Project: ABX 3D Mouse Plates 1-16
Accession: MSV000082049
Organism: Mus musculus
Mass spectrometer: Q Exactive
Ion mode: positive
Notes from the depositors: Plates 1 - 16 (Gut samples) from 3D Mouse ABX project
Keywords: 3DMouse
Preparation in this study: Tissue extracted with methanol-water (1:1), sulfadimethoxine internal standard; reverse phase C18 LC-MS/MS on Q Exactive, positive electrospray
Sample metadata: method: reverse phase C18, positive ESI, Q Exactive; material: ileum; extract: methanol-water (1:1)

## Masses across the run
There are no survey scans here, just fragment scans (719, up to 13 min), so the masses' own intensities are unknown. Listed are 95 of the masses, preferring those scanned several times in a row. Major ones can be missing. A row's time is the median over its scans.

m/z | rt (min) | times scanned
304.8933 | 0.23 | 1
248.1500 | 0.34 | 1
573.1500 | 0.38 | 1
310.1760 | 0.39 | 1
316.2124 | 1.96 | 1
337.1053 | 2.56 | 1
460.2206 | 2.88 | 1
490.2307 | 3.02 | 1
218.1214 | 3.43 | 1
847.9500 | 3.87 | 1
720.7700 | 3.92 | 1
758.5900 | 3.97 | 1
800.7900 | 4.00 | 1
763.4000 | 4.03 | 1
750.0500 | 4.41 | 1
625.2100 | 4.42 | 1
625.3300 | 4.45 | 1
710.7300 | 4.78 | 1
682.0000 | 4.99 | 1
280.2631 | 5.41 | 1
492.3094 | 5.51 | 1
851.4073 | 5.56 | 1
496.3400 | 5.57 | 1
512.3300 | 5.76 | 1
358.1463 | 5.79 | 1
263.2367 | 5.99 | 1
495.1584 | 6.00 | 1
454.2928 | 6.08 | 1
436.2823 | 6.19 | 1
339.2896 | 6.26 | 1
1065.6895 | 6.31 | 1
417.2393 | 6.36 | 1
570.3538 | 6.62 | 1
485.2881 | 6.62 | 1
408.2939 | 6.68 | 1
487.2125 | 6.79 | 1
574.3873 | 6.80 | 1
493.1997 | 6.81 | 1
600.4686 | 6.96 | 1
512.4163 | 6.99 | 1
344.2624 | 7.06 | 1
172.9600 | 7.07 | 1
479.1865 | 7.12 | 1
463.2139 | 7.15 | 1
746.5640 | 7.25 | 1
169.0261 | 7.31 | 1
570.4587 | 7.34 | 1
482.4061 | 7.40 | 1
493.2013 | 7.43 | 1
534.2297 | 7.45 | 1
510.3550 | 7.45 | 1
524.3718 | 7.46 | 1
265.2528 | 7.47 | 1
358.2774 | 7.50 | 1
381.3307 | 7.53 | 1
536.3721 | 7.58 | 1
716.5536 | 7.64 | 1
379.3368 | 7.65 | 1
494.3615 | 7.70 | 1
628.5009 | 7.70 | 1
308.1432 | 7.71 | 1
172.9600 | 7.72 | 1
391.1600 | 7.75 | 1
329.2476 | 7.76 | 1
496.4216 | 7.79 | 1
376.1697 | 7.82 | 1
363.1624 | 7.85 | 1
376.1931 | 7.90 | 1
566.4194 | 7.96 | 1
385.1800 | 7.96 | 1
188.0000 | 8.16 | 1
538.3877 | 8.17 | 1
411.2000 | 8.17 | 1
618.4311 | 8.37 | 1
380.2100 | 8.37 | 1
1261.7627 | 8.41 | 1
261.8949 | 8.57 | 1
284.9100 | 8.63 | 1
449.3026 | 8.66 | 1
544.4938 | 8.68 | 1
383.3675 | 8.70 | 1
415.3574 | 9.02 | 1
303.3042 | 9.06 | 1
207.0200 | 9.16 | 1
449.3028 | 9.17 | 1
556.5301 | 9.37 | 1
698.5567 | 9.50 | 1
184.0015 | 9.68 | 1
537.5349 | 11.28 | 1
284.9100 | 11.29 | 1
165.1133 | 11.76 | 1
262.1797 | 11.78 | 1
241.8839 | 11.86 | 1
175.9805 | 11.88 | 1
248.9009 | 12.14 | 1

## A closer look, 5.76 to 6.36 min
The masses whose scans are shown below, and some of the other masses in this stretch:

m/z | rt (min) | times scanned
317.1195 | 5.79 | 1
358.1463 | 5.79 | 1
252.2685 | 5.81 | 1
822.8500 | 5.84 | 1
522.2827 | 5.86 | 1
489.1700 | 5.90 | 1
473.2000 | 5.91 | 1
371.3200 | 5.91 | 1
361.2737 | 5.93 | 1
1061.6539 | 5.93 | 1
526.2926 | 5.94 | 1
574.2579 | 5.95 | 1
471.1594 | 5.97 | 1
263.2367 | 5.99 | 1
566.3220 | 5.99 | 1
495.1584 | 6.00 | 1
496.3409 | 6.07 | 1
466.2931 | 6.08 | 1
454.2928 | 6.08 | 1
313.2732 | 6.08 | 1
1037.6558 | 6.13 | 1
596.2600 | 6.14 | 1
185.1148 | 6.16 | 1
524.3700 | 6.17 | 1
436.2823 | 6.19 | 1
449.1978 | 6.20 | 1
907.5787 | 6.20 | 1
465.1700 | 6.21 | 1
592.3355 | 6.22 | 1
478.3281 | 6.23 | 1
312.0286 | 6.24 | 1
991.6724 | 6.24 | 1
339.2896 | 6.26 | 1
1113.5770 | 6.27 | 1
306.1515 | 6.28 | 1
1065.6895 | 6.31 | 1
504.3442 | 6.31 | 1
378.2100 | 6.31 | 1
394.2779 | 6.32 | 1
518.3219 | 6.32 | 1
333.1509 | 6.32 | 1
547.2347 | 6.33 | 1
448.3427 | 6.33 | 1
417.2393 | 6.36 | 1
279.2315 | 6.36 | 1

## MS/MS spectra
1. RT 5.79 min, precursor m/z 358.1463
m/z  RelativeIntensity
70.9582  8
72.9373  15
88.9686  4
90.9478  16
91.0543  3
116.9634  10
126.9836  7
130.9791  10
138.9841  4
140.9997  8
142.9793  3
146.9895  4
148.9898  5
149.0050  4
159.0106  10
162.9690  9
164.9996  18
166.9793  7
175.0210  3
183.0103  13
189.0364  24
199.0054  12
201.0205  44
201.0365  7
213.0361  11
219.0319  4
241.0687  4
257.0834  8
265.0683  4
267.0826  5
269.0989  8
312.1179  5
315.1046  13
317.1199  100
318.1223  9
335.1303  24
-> Reads as iron adduct ion (FeC16H31N2OCl+). Estimated probability 0.67.

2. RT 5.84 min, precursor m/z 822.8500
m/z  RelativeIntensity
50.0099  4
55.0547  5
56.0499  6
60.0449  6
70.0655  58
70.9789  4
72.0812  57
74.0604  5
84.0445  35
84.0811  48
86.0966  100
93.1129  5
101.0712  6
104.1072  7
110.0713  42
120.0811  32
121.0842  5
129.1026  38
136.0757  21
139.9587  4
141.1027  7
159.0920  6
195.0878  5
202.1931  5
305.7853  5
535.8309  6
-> Small ions: 159.0920 C10H11N2+, 141.1027 C7H13N2O+, 129.1026 C6H13N2O+, 120.0811 C8H10N+, 110.0713 C5H8N3+, 104.1072 C5H14NO+, 101.0712 C4H9N2O+, 86.0966 C5H12N+, 84.0811 C5H10N+, 84.0445 C4H6NO+, 72.0812 C4H10N+, 70.0655 C4H8N+, 60.0449 C2H6NO+, 56.0499 C3H6N+, 55.0547 C4H7+.

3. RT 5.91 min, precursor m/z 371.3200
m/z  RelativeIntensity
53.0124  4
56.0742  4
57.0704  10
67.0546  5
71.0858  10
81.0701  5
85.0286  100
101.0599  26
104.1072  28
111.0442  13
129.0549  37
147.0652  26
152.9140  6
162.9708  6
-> Small ions: 129.0549 C6H9O3+, 111.0442 C6H7O2+, 104.1072 C5H14NO+, 101.0599 C5H9O2+, 85.0286 C4H5O2+, 81.0701 C6H9+, 71.0858 C5H11+, 67.0546 C5H7+, 57.0704 C4H9+.

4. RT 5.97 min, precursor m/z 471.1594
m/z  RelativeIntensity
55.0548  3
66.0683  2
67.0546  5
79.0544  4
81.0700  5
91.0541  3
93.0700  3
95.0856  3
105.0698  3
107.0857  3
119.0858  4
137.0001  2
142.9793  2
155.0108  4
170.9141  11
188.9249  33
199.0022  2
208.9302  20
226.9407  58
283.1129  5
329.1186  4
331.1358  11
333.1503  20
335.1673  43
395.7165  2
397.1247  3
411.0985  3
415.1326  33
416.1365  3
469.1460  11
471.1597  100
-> Small ions: 119.0858 C9H11+, 95.0856 C7H11+, 93.0700 C7H9+, 81.0700 C6H9+, 79.0544 C6H7+, 67.0546 C5H7+.

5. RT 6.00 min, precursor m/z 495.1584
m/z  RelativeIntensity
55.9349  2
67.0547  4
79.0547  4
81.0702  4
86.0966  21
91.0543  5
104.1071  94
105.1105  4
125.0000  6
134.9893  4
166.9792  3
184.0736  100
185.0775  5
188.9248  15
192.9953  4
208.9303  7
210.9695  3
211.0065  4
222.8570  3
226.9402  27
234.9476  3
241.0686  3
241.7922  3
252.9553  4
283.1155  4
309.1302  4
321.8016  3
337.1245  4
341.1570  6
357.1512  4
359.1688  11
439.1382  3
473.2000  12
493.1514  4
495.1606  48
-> Small ions: 104.1071 C5H14NO+, 86.0966 C5H12N+.

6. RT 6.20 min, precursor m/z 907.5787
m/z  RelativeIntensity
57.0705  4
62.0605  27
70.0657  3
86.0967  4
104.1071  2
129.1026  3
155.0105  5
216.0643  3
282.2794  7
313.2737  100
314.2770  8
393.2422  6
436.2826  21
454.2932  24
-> The ion is C42H89N2O14P2+. Estimated probability 0.97. Likely class: Glycerophospholipids.
Assigned peaks: 62.0605: C2H8NO+ | 155.0105: C3H8O5P+ | 282.2794: C18H36NO+ | 313.2737: C19H37O3+ | 436.2826: C21H43NO6P+ | 454.2932: C21H45NO7P+

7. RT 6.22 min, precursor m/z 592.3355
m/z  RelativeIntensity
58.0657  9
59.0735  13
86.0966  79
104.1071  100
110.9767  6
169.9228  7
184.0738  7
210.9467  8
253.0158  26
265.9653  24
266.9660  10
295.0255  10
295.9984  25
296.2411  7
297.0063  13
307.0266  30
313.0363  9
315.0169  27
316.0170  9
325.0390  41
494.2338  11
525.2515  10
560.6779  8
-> Best ion formula, uncertain: C30H52NNaO7P+. A better scan would help confirm this.

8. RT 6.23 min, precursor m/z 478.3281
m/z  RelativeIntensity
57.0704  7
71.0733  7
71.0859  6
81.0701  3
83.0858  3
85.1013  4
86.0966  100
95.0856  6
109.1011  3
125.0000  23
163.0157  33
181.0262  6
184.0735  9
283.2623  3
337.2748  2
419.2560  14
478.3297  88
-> Probably LPC 16:0, C24H50NO7P, as [M+H-H2O]+. Estimated probability 0.73.
Assigned peaks: 57.0704: C4H9+ | 71.0859: C5H11+ | 86.0966: C5H12N+ | 95.0856: C7H11+ | 125.0000: C2H6O4P+ | 163.0157: C5H8O4P+ | 181.0262: C5H10O5P+ | 184.0735: C5H15NO4P+ | 419.2560: C21H40O6P+ (C3H9N lost) | 478.3297: C24H49NO6P+ precursor

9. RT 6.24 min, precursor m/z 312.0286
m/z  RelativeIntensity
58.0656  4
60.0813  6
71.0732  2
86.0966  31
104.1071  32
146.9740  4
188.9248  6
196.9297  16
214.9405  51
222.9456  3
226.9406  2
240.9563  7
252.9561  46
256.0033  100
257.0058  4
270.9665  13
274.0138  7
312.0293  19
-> Neutral losses: C3H9N to 252.9561. Small ions: 104.1071 C5H14NO+, 86.0966 C5H12N+, 60.0813 C3H10N+.

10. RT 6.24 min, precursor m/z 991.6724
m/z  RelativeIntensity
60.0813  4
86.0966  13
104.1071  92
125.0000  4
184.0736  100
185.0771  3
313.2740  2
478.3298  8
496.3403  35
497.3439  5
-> Comes out with scan 8, and the two masses fit one molecule, C24H50NO7P, as [M+H-H2O]+ there and [2M+H]+ here. That would make the ion C48H101N2O14P2+.
Assigned peaks: 86.0966: C5H12N+ | 104.1071: C5H14NO+ | 125.0000: C2H6O4P+ | 184.0736: C5H15NO4P+

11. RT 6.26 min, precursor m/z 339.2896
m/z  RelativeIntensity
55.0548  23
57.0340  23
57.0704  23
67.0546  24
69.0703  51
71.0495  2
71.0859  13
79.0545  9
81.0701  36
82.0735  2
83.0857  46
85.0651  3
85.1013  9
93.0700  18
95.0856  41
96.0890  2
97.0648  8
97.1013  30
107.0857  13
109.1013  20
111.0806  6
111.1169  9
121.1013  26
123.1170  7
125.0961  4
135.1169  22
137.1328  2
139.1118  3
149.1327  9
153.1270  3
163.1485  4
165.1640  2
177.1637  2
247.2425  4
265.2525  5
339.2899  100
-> The ion is C21H39O3+. Estimated probability 1.00. Likely class: Glycerolipids.
Assigned peaks: 55.0548: C4H7+ | 57.0340: C3H5O+ | 57.0704: C4H9+ | 67.0546: C5H7+ | 69.0703: C5H9+ | 71.0495: C4H7O+ | 71.0859: C5H11+ | 79.0545: C6H7+ | 81.0701: C6H9+ | 83.0857: C6H11+ | 85.0651: C5H9O+ | 85.1013: C6H13+ | 93.0700: C7H9+ | 95.0856: C7H11+ | 97.0648: C6H9O+ | 97.1013: C7H13+ | 107.0857: C8H11+ | 109.1013: C8H13+ | 111.0806: C7H11O+ | 111.1169: C8H15+ | 121.1013: C9H13+ | 123.1170: C9H15+ | 125.0961: C8H13O+ | 135.1169: C10H15+ | 137.1328: C10H17+ | 139.1118: C9H15O+ | 149.1327: C11H17+ | 153.1270: C10H17O+ | 163.1485: C12H19+ | 165.1640: C12H21+ | 247.2425: C18H31+ (C3H8O3 lost) | 265.2525: C18H33O+ (C3H6O2 lost) | 339.2899: C21H39O3+ precursor

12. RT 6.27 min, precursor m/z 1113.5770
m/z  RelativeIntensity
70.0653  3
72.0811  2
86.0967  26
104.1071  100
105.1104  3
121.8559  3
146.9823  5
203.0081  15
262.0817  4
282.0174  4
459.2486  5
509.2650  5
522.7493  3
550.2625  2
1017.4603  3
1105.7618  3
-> Small ions: 104.1071 C5H14NO+, 86.0967 C5H12N+.

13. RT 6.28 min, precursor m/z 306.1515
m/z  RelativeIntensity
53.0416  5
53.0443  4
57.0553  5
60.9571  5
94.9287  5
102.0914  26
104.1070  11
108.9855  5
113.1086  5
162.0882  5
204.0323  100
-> Small ions: 104.1070 C5H14NO+, 102.0914 C5H12NO+.

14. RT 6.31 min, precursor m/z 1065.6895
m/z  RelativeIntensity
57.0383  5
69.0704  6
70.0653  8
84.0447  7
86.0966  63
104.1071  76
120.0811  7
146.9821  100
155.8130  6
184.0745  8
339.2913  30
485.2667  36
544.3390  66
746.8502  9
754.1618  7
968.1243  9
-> The ion is C52H104N2NaO14P2+. Estimated probability 0.99.
Assigned peaks: 69.0704: C5H9+ | 70.0653: C4H8N+ | 84.0447: C4H6NO+ | 86.0966: C5H12N+ | 104.1071: C5H14NO+ | 120.0811: C8H10N+ | 146.9821: C2H5NaO4P+

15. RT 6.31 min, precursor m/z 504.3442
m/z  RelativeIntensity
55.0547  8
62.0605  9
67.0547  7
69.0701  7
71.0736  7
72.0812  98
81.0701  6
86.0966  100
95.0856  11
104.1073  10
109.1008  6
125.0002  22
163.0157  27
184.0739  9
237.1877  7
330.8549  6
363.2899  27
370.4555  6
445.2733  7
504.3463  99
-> Likely formula C26H52NO7P ([M+H-H2O]+, ion C26H51NO6P+). Estimated probability 0.79. Likely class: Glycerophospholipids.
Assigned peaks: 55.0547: C4H7+ | 62.0605: C2H8NO+ | 67.0547: C5H7+ | 69.0701: C5H9+ | 72.0812: C4H10N+ | 81.0701: C6H9+ | 86.0966: C5H12N+ | 95.0856: C7H11+ | 104.1073: C5H14NO+ | 109.1008: C8H13+ | 125.0002: C2H6O4P+ | 163.0157: C5H8O4P+ | 184.0739: C5H15NO4P+ | 363.2899: C23H39O3+ | 445.2733: C23H42O6P+ (C3H9N lost) | 504.3463: C26H51NO6P+ precursor

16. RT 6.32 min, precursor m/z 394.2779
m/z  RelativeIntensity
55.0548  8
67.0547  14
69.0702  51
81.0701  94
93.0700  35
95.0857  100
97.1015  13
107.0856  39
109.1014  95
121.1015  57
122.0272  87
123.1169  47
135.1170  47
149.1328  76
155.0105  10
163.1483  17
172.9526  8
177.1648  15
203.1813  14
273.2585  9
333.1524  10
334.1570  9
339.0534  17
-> Tentatively S-geranylgeranyl-cysteine, CC(C)=CCCC(C)=CCCC(C)=CCCC(C)=CCSCC(N)C(=O)O (C23H39NO2S, [M+H]+). Estimated probability 0.57.
Ranked candidates for C23H39NO2S [M+H]+: S-geranylgeranyl-cysteine, CC(C)=CCCC(C)=CCCC(C)=CCCC(C)=CCSCC(N)C(=O)O, p=57% | CC(C)=CCCC(C)=CCC(C=C(C)CCC=C(C)C)SCC(N)C(=O)O, p=6% | CC(C)=CCCC(C)=CCCC(C)=CCCC(C)=CCNC(CS)C(=O)O, p=5% | CC(C)=CCCC(C)=CCCC(C)=CCCC(C)=CCOC(=O)C(N)CS, p=3% | other, p=29%
Assigned peaks: 55.0548: C4H7+ | 67.0547: C5H7+ | 69.0702: C5H9+ | 81.0701: C6H9+ | 93.0700: C7H9+ | 95.0857: C7H11+ | 97.1015: C7H13+ | 107.0856: C8H11+ | 109.1014: C8H13+ | 121.1015: C9H13+ | 122.0272: C3H8NO2S+ | 123.1169: C9H15+ | 135.1170: C10H15+ | 149.1328: C11H17+ | 163.1483: C12H19+ | 177.1648: C13H21+ | 273.2585: C20H33+

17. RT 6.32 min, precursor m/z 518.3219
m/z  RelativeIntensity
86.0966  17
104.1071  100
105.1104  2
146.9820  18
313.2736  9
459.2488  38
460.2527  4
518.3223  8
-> [M+Na]+ of LPC 16:0, C24H50NO7P; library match, given at the level the spectrum supports.
Assigned peaks: 86.0966: C5H12N+ | 104.1071: C5H14NO+ | 146.9820: C2H5NaO4P+ | 313.2736: C19H37O3+ | 459.2488: C21H41NaO7P+ (C3H9N lost) | 518.3223: C24H50NNaO7P+ precursor

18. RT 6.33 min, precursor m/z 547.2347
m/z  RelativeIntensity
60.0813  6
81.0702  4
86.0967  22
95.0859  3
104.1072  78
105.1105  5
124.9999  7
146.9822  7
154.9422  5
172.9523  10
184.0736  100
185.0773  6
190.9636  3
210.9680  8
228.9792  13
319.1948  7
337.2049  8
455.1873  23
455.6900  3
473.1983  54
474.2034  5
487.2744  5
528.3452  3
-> Small ions: 104.1072 C5H14NO+, 86.0967 C5H12N+, 60.0813 C3H10N+.

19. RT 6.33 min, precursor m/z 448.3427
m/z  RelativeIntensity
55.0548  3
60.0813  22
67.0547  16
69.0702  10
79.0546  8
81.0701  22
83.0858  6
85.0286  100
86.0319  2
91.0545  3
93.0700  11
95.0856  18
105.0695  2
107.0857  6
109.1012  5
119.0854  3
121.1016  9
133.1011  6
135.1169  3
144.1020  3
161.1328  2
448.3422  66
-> Lipid CAR 20:4 (C27H45NO4, [M+H]+), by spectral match.
Assigned peaks: 55.0548: C4H7+ | 60.0813: C3H10N+ | 67.0547: C5H7+ | 69.0702: C5H9+ | 79.0546: C6H7+ | 81.0701: C6H9+ | 83.0858: C6H11+ | 85.0286: C4H5O2+ | 91.0545: C7H7+ | 93.0700: C7H9+ | 95.0856: C7H11+ | 105.0695: C8H9+ | 107.0857: C8H11+ | 109.1012: C8H13+ | 119.0854: C9H11+ | 121.1016: C9H13+ | 133.1011: C10H13+ | 135.1169: C10H15+ | 144.1020: C7H14NO2+ | 161.1328: C12H17+ | 448.3422: C27H46NO4+ precursor

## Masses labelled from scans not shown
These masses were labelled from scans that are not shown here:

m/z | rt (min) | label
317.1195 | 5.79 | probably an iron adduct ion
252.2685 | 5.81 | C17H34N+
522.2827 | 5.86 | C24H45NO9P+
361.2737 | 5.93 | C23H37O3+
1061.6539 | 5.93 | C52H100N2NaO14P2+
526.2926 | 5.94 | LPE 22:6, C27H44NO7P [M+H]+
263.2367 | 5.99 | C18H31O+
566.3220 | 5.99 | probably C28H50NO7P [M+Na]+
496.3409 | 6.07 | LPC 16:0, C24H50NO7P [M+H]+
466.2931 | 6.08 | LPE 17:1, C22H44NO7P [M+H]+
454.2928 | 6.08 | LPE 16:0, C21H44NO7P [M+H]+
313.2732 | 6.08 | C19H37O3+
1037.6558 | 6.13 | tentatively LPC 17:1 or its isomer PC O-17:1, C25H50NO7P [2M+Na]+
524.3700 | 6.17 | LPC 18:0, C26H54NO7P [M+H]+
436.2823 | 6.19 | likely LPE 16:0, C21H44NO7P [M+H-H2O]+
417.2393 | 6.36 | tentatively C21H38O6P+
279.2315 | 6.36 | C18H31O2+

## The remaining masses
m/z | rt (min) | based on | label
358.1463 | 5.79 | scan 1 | probably an iron adduct ion
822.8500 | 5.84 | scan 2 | no label
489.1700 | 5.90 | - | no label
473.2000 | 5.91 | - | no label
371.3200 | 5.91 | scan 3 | no label
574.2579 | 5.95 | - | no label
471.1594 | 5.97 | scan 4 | no label
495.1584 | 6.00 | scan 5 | no label
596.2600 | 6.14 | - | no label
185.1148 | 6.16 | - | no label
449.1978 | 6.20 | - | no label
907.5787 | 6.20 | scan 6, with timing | probably [2M+H]+ of the molecule that gives 436.2823 (likely LPE 16:0)
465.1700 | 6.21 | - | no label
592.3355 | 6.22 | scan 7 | tentatively C30H52NNaO7P+
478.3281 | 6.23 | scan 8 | likely LPC 16:0, C24H50NO7P [M+H-H2O]+
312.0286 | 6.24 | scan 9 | no label
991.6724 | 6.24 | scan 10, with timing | probably [2M+H]+ of the molecule that gives 518.3219 (putatively LPC 16:0)
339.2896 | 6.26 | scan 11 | C21H39O3+
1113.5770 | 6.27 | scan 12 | no label
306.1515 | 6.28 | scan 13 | no label
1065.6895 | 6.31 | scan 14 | C52H104N2NaO14P2+
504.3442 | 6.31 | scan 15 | probably C26H52NO7P [M+H-H2O]+
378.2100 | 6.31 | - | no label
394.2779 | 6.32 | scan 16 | tentatively S-geranylgeranyl-cysteine, C23H39NO2S [M+H]+
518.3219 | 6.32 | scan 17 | putatively LPC 16:0, C24H50NO7P [M+Na]+
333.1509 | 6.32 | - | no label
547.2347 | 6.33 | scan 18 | no label
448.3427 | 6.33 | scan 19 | putatively CAR 20:4, C27H45NO4 [M+H]+

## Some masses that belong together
- At 6.19 min, 2 masses probably come from one molecule, likely LPE 16:0 (C21H44NO7P): 436.2823 [M+H-H2O]+ and 907.5787 [2M+H]+.
- At 6.32 min, 2 masses probably come from one molecule, putatively LPC 16:0 (C24H50NO7P): 518.3219 [M+Na]+ and 991.6724 [2M+H]+.